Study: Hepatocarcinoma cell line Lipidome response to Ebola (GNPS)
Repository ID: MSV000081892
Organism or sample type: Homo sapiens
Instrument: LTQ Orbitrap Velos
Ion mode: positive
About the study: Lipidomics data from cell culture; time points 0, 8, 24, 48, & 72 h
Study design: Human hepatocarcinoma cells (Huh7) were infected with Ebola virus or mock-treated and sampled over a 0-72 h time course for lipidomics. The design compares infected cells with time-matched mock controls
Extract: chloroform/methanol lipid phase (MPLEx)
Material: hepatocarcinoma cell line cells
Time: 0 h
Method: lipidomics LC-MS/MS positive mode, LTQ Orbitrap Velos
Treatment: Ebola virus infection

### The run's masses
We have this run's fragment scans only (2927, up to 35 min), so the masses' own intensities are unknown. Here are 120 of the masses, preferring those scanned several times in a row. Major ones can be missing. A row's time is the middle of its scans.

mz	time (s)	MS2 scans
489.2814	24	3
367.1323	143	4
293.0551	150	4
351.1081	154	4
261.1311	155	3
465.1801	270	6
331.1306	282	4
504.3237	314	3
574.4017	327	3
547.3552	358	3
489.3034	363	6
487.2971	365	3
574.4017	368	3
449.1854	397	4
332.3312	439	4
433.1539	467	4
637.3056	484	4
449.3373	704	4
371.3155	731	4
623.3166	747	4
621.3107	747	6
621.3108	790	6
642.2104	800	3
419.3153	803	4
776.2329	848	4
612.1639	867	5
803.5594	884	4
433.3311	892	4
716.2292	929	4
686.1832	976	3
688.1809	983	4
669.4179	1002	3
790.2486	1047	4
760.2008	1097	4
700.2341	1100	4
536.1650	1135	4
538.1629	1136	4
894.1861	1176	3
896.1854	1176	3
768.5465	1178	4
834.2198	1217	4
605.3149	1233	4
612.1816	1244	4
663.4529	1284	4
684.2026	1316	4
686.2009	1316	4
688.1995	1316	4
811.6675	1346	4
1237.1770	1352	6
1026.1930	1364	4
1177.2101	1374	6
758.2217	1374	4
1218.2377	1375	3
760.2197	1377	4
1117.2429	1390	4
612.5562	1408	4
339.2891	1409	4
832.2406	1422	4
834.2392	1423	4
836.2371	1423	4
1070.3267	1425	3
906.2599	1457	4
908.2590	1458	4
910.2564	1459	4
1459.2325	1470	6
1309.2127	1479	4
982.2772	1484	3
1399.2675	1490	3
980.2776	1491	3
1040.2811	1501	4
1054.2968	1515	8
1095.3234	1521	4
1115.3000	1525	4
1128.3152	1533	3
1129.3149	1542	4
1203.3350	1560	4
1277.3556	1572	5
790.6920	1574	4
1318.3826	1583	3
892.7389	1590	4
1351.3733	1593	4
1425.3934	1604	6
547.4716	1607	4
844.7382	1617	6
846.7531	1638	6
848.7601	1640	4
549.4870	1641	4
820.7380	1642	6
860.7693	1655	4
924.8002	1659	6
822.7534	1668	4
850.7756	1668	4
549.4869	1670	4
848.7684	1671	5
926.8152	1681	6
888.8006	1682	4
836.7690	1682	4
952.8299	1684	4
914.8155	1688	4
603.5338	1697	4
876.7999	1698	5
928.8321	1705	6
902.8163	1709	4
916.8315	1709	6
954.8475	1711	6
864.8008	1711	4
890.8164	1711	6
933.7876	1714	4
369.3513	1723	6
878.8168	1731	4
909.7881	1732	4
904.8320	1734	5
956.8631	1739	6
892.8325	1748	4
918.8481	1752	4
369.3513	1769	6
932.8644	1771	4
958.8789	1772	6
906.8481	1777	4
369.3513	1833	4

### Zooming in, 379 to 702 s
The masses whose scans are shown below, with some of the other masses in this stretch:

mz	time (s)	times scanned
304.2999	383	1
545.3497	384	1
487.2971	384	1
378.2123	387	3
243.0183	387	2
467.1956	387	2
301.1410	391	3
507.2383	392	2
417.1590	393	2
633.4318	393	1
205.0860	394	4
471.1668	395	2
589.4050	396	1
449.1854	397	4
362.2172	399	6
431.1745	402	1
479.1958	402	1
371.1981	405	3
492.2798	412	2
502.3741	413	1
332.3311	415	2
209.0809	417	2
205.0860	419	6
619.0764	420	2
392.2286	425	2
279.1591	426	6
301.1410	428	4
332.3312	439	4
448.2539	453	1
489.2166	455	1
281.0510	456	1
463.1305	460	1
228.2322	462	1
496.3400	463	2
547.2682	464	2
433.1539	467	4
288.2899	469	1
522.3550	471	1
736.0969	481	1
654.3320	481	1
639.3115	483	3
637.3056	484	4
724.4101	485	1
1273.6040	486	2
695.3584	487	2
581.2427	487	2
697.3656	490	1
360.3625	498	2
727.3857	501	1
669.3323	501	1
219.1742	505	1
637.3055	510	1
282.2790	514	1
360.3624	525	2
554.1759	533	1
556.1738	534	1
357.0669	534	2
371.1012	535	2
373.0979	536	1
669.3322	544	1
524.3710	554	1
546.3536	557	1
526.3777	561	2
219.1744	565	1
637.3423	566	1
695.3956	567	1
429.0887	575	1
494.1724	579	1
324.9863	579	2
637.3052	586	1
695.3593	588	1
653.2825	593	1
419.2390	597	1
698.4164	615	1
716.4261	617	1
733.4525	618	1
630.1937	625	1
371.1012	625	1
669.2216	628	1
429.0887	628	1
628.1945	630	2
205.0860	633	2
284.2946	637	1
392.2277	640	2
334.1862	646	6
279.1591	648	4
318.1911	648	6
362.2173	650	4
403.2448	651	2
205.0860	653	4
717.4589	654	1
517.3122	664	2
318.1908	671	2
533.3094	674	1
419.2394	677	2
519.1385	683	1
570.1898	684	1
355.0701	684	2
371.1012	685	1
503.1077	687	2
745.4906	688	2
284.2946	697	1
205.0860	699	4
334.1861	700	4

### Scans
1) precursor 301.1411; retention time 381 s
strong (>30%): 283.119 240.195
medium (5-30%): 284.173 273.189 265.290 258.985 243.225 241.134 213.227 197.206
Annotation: Best ion formula, uncertain: C16H22NaO4+. This scan alone may not settle the call. Much of the strong signal is not assigned to this ion.

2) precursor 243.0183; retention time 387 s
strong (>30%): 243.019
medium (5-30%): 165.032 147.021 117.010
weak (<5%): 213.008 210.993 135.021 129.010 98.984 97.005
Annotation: Likely calcium adduct ion: CaC9H10NO3Na+. Confidence 0.63.

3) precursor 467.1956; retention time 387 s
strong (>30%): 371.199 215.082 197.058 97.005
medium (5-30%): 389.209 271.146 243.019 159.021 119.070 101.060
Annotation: Fragments with one fitting formula: 119.070 C5H11O3+, 101.060 C5H9O2+.

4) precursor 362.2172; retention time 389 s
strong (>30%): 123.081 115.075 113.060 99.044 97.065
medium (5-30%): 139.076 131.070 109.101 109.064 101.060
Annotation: C17H32NO7+; most likely C17H28O7 as [M+NH4]+. No structure assigned. Confidence 0.78.
Annotated peaks: m/z 97.065 C6H9O+ | m/z 99.044 C5H7O2+ | m/z 101.060 C5H9O2+ | m/z 109.064 C7H9O+ | m/z 109.101 C8H13+ | m/z 113.060 C6H9O2+ | m/z 115.075 C6H11O2+ | m/z 123.081 C8H11O+ | m/z 131.070 C6H11O3+ | m/z 139.076 C8H11O2+

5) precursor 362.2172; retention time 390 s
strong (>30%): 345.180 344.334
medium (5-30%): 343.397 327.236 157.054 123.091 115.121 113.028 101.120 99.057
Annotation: The ion is C17H32NO7+. This scan alone may not settle the call. Much of the strong signal is not assigned to this ion.

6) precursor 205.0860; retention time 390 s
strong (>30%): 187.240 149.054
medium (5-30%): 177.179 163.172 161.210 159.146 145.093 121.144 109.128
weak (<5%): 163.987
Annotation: The ion is C12H13O3+. May be an in-source fragment. Much of the strong signal is not assigned to this ion.

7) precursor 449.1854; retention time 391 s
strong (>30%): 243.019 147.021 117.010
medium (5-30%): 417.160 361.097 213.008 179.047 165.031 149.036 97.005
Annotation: Best ion formula, uncertain: C20H35O7P2+. Confidence 0.58.
Annotated peaks: m/z 97.005 CH6O3P+ | m/z 147.021 C5H8O3P+ | m/z 149.036 C5H10O3P+ | m/z 165.031 C5H10O4P+ | m/z 179.047 C6H12O4P+ | m/z 213.008 C5H11O5P2+ | m/z 243.019 C6H13O6P2+ | m/z 361.097 C15H23O6P2+ (loss of C5H12O) | m/z 417.160 C19H31O6P2+ (loss of CH4O)

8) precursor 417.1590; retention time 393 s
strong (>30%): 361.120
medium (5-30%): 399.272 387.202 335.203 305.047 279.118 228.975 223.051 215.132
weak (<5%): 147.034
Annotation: Best ion formula, uncertain: C19H31O6P2+. This scan alone may not settle the call. Much of the strong signal is not assigned to this ion.

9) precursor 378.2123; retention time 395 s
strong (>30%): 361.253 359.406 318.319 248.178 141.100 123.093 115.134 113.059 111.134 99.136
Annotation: Best ion formula, uncertain: C17H32NO8+. This scan alone may not settle the call. Much of the strong signal is not assigned to this ion.

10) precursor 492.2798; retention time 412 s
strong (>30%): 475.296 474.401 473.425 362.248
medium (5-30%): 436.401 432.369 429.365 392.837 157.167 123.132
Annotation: The ion is C23H42NO10+. This scan alone may not settle the call. Much of the strong signal is not assigned to this ion.

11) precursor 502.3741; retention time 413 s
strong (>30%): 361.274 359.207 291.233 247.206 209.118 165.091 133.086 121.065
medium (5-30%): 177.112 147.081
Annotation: Tentatively CCCCCCCCCc1ccc(OCCOCCOCCOCCOCCOCCO)cc1 or a related isomer (C27H48O7, [M+NH4]+). Confidence 0.51. Likely class: Benzene and substituted derivatives.
Annotated peaks: m/z 121.065 C8H9O+ | m/z 147.081 C10H11O+ | m/z 165.091 C10H13O2+ | m/z 209.118 C12H17O3+ | m/z 247.206 C17H27O+ | m/z 359.207 C18H31O7+ (loss of C9H21N)
Possible structures for C27H48O7 [M+NH4]+ (probability): CCCCCCCCCc1ccc(OCCOCCOCCOCCOCCOCCO)cc1: 0.37 | CCCCCCC(C)(C)c1ccc(OCCOCCOCCOCCOCCOCCO)cc1: 0.29 | CCC(C)CCC(CC)c1ccc(OCCOCCOCCOCCOCCOCCO)cc1: 0.04 | something else: 0.30

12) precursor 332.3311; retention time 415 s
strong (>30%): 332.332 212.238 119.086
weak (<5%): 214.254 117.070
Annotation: [M]+ of C23H42N; probably dodecyl-[(4-ethylphenyl)methyl]-dimethylazanium, CCCCCCCCCCCC[N+](C)(C)Cc1ccc(CC)cc1 or a near isomer. Confidence 0.72. Likely class: Benzene and substituted derivatives.
Annotated peaks: m/z 119.086 C9H11+ | m/z 212.238 C14H30N+ (loss of C9H12) | m/z 332.332 precursor

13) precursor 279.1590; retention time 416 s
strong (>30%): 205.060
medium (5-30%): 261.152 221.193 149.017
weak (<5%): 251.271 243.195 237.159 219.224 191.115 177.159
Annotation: The ion is C16H23O4+. This scan alone may not settle the call. Much of the strong signal is not assigned to this ion.

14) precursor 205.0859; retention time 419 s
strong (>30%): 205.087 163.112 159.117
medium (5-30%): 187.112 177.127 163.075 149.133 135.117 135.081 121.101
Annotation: Best ion formula, uncertain: C12H13O3+. This scan alone may not settle the call.

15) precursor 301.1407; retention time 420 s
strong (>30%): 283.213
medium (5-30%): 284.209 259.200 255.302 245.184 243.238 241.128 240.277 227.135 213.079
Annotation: The ion is C16H22NaO4+. This scan alone may not settle the call. Much of the strong signal is not assigned to this ion.

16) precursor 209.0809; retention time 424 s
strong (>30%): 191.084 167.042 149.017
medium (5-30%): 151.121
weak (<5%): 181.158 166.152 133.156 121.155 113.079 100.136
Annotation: Best ion formula, uncertain: C11H13O4+. This scan alone may not settle the call. Much of the strong signal is not assigned to this ion.

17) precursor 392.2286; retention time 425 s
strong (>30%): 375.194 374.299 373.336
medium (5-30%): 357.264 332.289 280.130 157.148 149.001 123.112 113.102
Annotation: Best ion formula, uncertain: C18H34NO8+. This scan alone may not settle the call. Much of the strong signal is not assigned to this ion.

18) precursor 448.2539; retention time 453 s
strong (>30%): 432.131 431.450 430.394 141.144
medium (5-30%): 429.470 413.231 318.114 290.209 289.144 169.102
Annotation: Fragments with one fitting formula: 169.102 C13H13+.

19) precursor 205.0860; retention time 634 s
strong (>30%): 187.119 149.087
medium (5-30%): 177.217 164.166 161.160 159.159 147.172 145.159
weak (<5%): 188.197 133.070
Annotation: Best ion formula, uncertain: C12H13O3+. This scan alone may not settle the call. Much of the strong signal is not assigned to this ion.

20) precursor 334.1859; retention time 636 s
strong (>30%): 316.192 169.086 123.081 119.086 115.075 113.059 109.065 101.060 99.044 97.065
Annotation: Best ion formula, uncertain: C15H28NO7+. The call may need more than this one scan. Confidence 0.58.
Annotated peaks: m/z 97.065 C6H9O+ | m/z 99.044 C5H7O2+ | m/z 101.060 C5H9O2+ | m/z 109.065 C7H9O+ | m/z 113.059 C6H9O2+ | m/z 115.075 C6H11O2+ | m/z 119.086 C9H11+ | m/z 123.081 C8H11O+ | m/z 169.086 C9H13O3+ (loss of C6H15NO4)

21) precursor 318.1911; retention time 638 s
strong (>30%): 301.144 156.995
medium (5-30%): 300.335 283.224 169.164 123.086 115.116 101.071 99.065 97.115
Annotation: The ion is C15H28NO6+. This scan alone may not settle the call. Much of the strong signal is not assigned to this ion.

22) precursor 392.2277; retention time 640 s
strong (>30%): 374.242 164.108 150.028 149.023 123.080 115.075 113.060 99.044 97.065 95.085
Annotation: Best ion formula, uncertain: C18H34NO8+. The call may need more than this one scan. Confidence 0.65.
Annotated peaks: m/z 95.085 C7H11+ | m/z 97.065 C6H9O+ | m/z 99.044 C5H7O2+ | m/z 113.060 C6H9O2+ | m/z 115.075 C6H11O2+ | m/z 123.080 C8H11O+ | m/z 149.023 C8H5O3+ | m/z 164.108 C10H14NO+

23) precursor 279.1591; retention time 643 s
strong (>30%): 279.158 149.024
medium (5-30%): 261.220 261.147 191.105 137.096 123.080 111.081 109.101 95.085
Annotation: C16H23O4+; most likely C16H22O4 as [M+H]+. No structure assigned. Confidence 0.94. Likely class: Benzene and substituted derivatives.
Annotated peaks: m/z 95.085 C7H11+ (loss of C9H12O4) | m/z 109.101 C8H13+ (loss of C8H10O4) | m/z 111.081 C7H11O+ (loss of C9H12O3) | m/z 123.080 C8H11O+ (loss of C8H12O3) | m/z 137.096 C9H13O+ (loss of C7H10O3) | m/z 149.024 C8H5O3+ (loss of C8H18O) | m/z 279.158 precursor

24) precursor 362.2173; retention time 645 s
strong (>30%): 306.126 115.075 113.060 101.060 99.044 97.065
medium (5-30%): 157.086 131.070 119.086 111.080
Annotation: Best ion formula, uncertain: C17H32NO7+. Confidence 0.59.
Annotated peaks: m/z 97.065 C6H9O+ | m/z 99.044 C5H7O2+ | m/z 101.060 C5H9O2+ | m/z 111.080 C7H11O+ | m/z 113.060 C6H9O2+ | m/z 115.075 C6H11O2+ | m/z 119.086 C9H11+ | m/z 131.070 C6H11O3+ | m/z 157.086 C8H13O3+

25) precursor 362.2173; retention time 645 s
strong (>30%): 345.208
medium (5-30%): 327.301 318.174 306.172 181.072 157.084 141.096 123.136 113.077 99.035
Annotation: The ion is C17H32NO7+. This scan alone may not settle the call. Much of the strong signal is not assigned to this ion.

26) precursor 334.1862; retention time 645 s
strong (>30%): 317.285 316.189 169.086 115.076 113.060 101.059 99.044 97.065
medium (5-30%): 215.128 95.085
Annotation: Best ion formula, uncertain: C15H28NO7+. This scan alone may not settle the call. Confidence 0.87.
Annotated peaks: m/z 95.085 C7H11+ | m/z 97.065 C6H9O+ | m/z 99.044 C5H7O2+ | m/z 101.059 C5H9O2+ | m/z 113.060 C6H9O2+ | m/z 115.076 C6H11O2+ | m/z 169.086 C9H13O3+ (loss of C6H15NO4) | m/z 215.128 C11H19O4+ (loss of C4H9NO3)

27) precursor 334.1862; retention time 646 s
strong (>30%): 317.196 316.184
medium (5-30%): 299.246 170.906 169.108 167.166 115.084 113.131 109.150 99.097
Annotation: Best ion formula, uncertain: C15H28NO7+. This scan alone may not settle the call. Much of the strong signal is not assigned to this ion.

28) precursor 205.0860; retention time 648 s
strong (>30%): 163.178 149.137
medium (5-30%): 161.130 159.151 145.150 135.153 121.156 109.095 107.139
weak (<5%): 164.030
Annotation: Best ion formula, uncertain: C12H13O3+. This scan alone may not settle the call. Much of the strong signal is not assigned to this ion.

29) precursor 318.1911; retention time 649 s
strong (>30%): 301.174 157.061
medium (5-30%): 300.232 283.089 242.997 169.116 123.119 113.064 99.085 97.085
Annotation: The ion is C15H28NO6+. This scan alone may not settle the call. Much of the strong signal is not assigned to this ion.

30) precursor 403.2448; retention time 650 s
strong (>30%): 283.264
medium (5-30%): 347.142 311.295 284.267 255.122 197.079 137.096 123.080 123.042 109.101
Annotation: Best ion formula, uncertain: C22H36NaO5+. Confidence 0.52.
Annotated peaks: m/z 109.101 C8H13+ | m/z 123.042 C5H8NaO2+ | m/z 123.080 C8H11O+ | m/z 137.096 C9H13O+ | m/z 197.079 C8H14NaO4+ | m/z 283.264 C18H35O2+ (loss of C4HNaO3)

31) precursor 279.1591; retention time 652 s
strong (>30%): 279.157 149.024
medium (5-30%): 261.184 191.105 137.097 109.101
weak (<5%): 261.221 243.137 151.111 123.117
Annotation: C16H23O4+; most likely C16H22O4 as [M+H]+. No structure assigned. Confidence 0.92. Likely class: Benzene and substituted derivatives.
Annotated peaks: m/z 109.101 C8H13+ (loss of C8H10O4) | m/z 123.117 C9H15+ (loss of C7H8O4) | m/z 137.097 C9H13O+ (loss of C7H10O3) | m/z 149.024 C8H5O3+ (loss of C8H18O) | m/z 151.111 C10H15O+ (loss of C6H8O3) | m/z 279.157 precursor

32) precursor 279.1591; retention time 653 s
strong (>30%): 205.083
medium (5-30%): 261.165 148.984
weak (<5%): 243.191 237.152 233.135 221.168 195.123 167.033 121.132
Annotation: The ion is C16H23O4+. This scan alone may not settle the call. Much of the strong signal is not assigned to this ion.

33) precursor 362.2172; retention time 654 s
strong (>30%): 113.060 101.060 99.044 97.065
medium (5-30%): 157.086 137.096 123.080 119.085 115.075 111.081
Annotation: C17H32NO7+; most likely C17H28O7 as [M+NH4]+. No structure assigned. Confidence 0.78.
Annotated peaks: m/z 97.065 C6H9O+ | m/z 99.044 C5H7O2+ | m/z 101.060 C5H9O2+ | m/z 111.081 C7H11O+ | m/z 113.060 C6H9O2+ | m/z 115.075 C6H11O2+ | m/z 119.085 C9H11+ | m/z 123.080 C8H11O+ | m/z 137.096 C9H13O+ | m/z 157.086 C8H13O3+

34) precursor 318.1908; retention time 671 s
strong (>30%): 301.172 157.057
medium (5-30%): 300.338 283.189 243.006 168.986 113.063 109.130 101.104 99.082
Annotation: The ion is C15H28NO6+. This scan alone may not settle the call. Much of the strong signal is not assigned to this ion.

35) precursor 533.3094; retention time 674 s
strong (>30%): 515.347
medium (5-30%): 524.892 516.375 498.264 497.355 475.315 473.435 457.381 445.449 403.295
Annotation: Best ion formula, uncertain: C28H46NaO8+. This scan alone may not settle the call. Much of the strong signal is not assigned to this ion.

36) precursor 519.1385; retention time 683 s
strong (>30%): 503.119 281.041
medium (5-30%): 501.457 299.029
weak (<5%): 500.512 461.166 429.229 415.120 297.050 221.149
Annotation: Likely siloxane background ion. This scan alone may not settle the call. Confidence 0.93.

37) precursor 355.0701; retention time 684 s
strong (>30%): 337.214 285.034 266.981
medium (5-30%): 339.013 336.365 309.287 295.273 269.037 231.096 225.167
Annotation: Likely siloxane background ion. This scan alone may not settle the call. Confidence 0.93.

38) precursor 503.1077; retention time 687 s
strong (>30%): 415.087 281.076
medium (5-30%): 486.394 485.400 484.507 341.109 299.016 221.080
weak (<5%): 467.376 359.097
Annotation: Likely siloxane background ion. This scan alone may not settle the call. Confidence 0.93.

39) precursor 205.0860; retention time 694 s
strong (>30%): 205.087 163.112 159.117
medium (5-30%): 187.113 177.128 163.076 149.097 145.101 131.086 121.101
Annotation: Best ion formula, uncertain: C12H13O3+. This scan alone may not settle the call.

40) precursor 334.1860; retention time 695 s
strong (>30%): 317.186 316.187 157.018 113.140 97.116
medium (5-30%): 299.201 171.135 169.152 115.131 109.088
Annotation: The ion is C15H28NO7+. This scan alone may not settle the call. Much of the strong signal is not assigned to this ion.

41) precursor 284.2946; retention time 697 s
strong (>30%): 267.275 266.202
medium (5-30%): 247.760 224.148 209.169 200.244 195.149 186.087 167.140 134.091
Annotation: Best ion formula, uncertain: C18H38NO+. Much of the strong signal is not assigned to this ion.

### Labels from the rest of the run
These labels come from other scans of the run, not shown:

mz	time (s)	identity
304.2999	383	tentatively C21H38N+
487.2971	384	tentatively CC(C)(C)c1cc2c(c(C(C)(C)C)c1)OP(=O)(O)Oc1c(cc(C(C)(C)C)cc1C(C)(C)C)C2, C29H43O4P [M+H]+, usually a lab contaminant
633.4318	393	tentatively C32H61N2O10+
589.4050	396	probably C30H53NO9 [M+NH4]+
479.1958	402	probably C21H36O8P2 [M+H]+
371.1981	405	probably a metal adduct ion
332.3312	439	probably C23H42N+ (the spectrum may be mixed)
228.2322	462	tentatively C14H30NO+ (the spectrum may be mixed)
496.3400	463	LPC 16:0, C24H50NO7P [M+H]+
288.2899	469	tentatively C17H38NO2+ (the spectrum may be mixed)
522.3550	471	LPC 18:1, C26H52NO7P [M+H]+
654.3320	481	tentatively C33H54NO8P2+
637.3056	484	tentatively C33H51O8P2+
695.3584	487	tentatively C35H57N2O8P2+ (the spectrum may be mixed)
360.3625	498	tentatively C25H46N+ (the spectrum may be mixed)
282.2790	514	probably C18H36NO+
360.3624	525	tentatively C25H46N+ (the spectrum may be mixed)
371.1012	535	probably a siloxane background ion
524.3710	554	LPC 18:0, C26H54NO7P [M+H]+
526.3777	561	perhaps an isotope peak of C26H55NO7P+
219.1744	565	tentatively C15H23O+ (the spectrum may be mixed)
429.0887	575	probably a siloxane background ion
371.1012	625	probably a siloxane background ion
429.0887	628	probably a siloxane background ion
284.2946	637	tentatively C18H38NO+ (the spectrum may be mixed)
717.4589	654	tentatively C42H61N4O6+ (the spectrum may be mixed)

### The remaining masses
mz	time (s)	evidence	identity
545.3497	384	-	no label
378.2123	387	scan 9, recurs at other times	tentatively C17H32NO8+ (the spectrum may be mixed) (perhaps background, or a peak's tail)
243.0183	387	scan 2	probably a calcium adduct ion
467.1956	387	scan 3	no label
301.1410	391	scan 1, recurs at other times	tentatively C16H22NaO4+ (the spectrum may be mixed) (perhaps background, or a peak's tail)
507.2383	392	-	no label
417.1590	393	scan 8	tentatively C19H31O6P2+ (the spectrum may be mixed)
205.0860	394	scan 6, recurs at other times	probably C12H13O3+ (the spectrum may be mixed) (perhaps background, or a peak's tail)
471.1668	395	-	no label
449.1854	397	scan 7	tentatively C20H35O7P2+
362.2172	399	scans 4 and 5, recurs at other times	probably C17H28O7 [M+NH4]+ (perhaps background, or a peak's tail)
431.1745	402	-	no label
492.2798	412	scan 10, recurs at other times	probably C23H42NO10+ (the spectrum may be mixed) (perhaps background, or a peak's tail)
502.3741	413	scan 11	tentatively CCCCCCCCCc1ccc(OCCOCCOCCOCCOCCOCCO)cc1 or an isomer, C27H48O7 [M+NH4]+, usually a lab contaminant
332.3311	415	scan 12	likely dodecyl-[(4-ethylphenyl)methyl]-dimethylazanium or an isomer, C23H42N [M]+, usually a lab contaminant
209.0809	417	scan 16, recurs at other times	tentatively C11H13O4+ (the spectrum may be mixed) (perhaps background, or a peak's tail)
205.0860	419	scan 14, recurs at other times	tentatively C12H13O3+ (perhaps background, or a peak's tail)
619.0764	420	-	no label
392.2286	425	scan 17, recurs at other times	tentatively C18H34NO8+ (the spectrum may be mixed) (perhaps background, or a peak's tail)
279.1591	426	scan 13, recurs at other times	probably C16H23O4+ (the spectrum may be mixed) (perhaps background, or a peak's tail)
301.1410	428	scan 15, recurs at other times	probably C16H22NaO4+ (the spectrum may be mixed) (perhaps background, or a peak's tail)
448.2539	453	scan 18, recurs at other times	no label (perhaps background, or a peak's tail)
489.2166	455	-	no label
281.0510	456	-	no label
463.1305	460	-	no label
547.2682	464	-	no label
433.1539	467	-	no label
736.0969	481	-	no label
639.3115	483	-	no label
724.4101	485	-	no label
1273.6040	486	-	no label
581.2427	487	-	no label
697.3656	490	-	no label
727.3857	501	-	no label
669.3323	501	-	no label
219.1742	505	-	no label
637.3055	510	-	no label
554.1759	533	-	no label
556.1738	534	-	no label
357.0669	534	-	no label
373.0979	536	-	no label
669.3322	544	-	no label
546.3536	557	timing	probably [M+Na]+ of the molecule that gives 524.3710 (LPC 18:0)
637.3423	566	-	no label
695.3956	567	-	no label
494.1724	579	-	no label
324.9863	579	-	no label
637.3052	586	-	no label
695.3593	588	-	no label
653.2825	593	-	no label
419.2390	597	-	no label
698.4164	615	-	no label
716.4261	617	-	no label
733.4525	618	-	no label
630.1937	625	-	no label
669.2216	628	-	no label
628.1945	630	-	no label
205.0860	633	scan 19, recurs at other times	tentatively C12H13O3+ (the spectrum may be mixed) (perhaps background, or a peak's tail)
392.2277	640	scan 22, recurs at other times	tentatively C18H34NO8+ (perhaps background, or a peak's tail)
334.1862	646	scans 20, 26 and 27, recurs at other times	tentatively C15H28NO7+ (perhaps background, or a peak's tail)
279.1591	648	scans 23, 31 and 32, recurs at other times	probably C16H22O4 [M+H]+ (perhaps background, or a peak's tail)
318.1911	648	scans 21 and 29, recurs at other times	probably C15H28NO6+ (the spectrum may be mixed) (perhaps background, or a peak's tail)
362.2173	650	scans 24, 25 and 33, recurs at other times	probably C17H28O7 [M+NH4]+ (perhaps background, or a peak's tail)
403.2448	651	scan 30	tentatively C22H36NaO5+
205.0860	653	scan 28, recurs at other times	tentatively C12H13O3+ (the spectrum may be mixed) (perhaps background, or a peak's tail)
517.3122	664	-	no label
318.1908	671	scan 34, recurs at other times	probably C15H28NO6+ (the spectrum may be mixed) (perhaps background, or a peak's tail)
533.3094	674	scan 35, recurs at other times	tentatively C28H46NaO8+ (the spectrum may be mixed) (perhaps background, or a peak's tail)
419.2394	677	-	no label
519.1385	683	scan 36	probably a siloxane background ion
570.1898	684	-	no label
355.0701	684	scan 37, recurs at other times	probably a siloxane background ion (perhaps background, or a peak's tail)
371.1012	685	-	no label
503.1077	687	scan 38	probably a siloxane background ion
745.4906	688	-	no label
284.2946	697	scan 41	tentatively C18H38NO+ (the spectrum may be mixed)
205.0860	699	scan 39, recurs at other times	tentatively C12H13O3+ (perhaps background, or a peak's tail)
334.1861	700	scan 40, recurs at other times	probably C15H28NO7+ (the spectrum may be mixed) (perhaps background, or a peak's tail)

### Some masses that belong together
- At 554 s, 2 masses probably come from one molecule, LPC 18:0 (C26H54NO7P): 524.3710 [M+H]+ and 546.3536 [M+Na]+.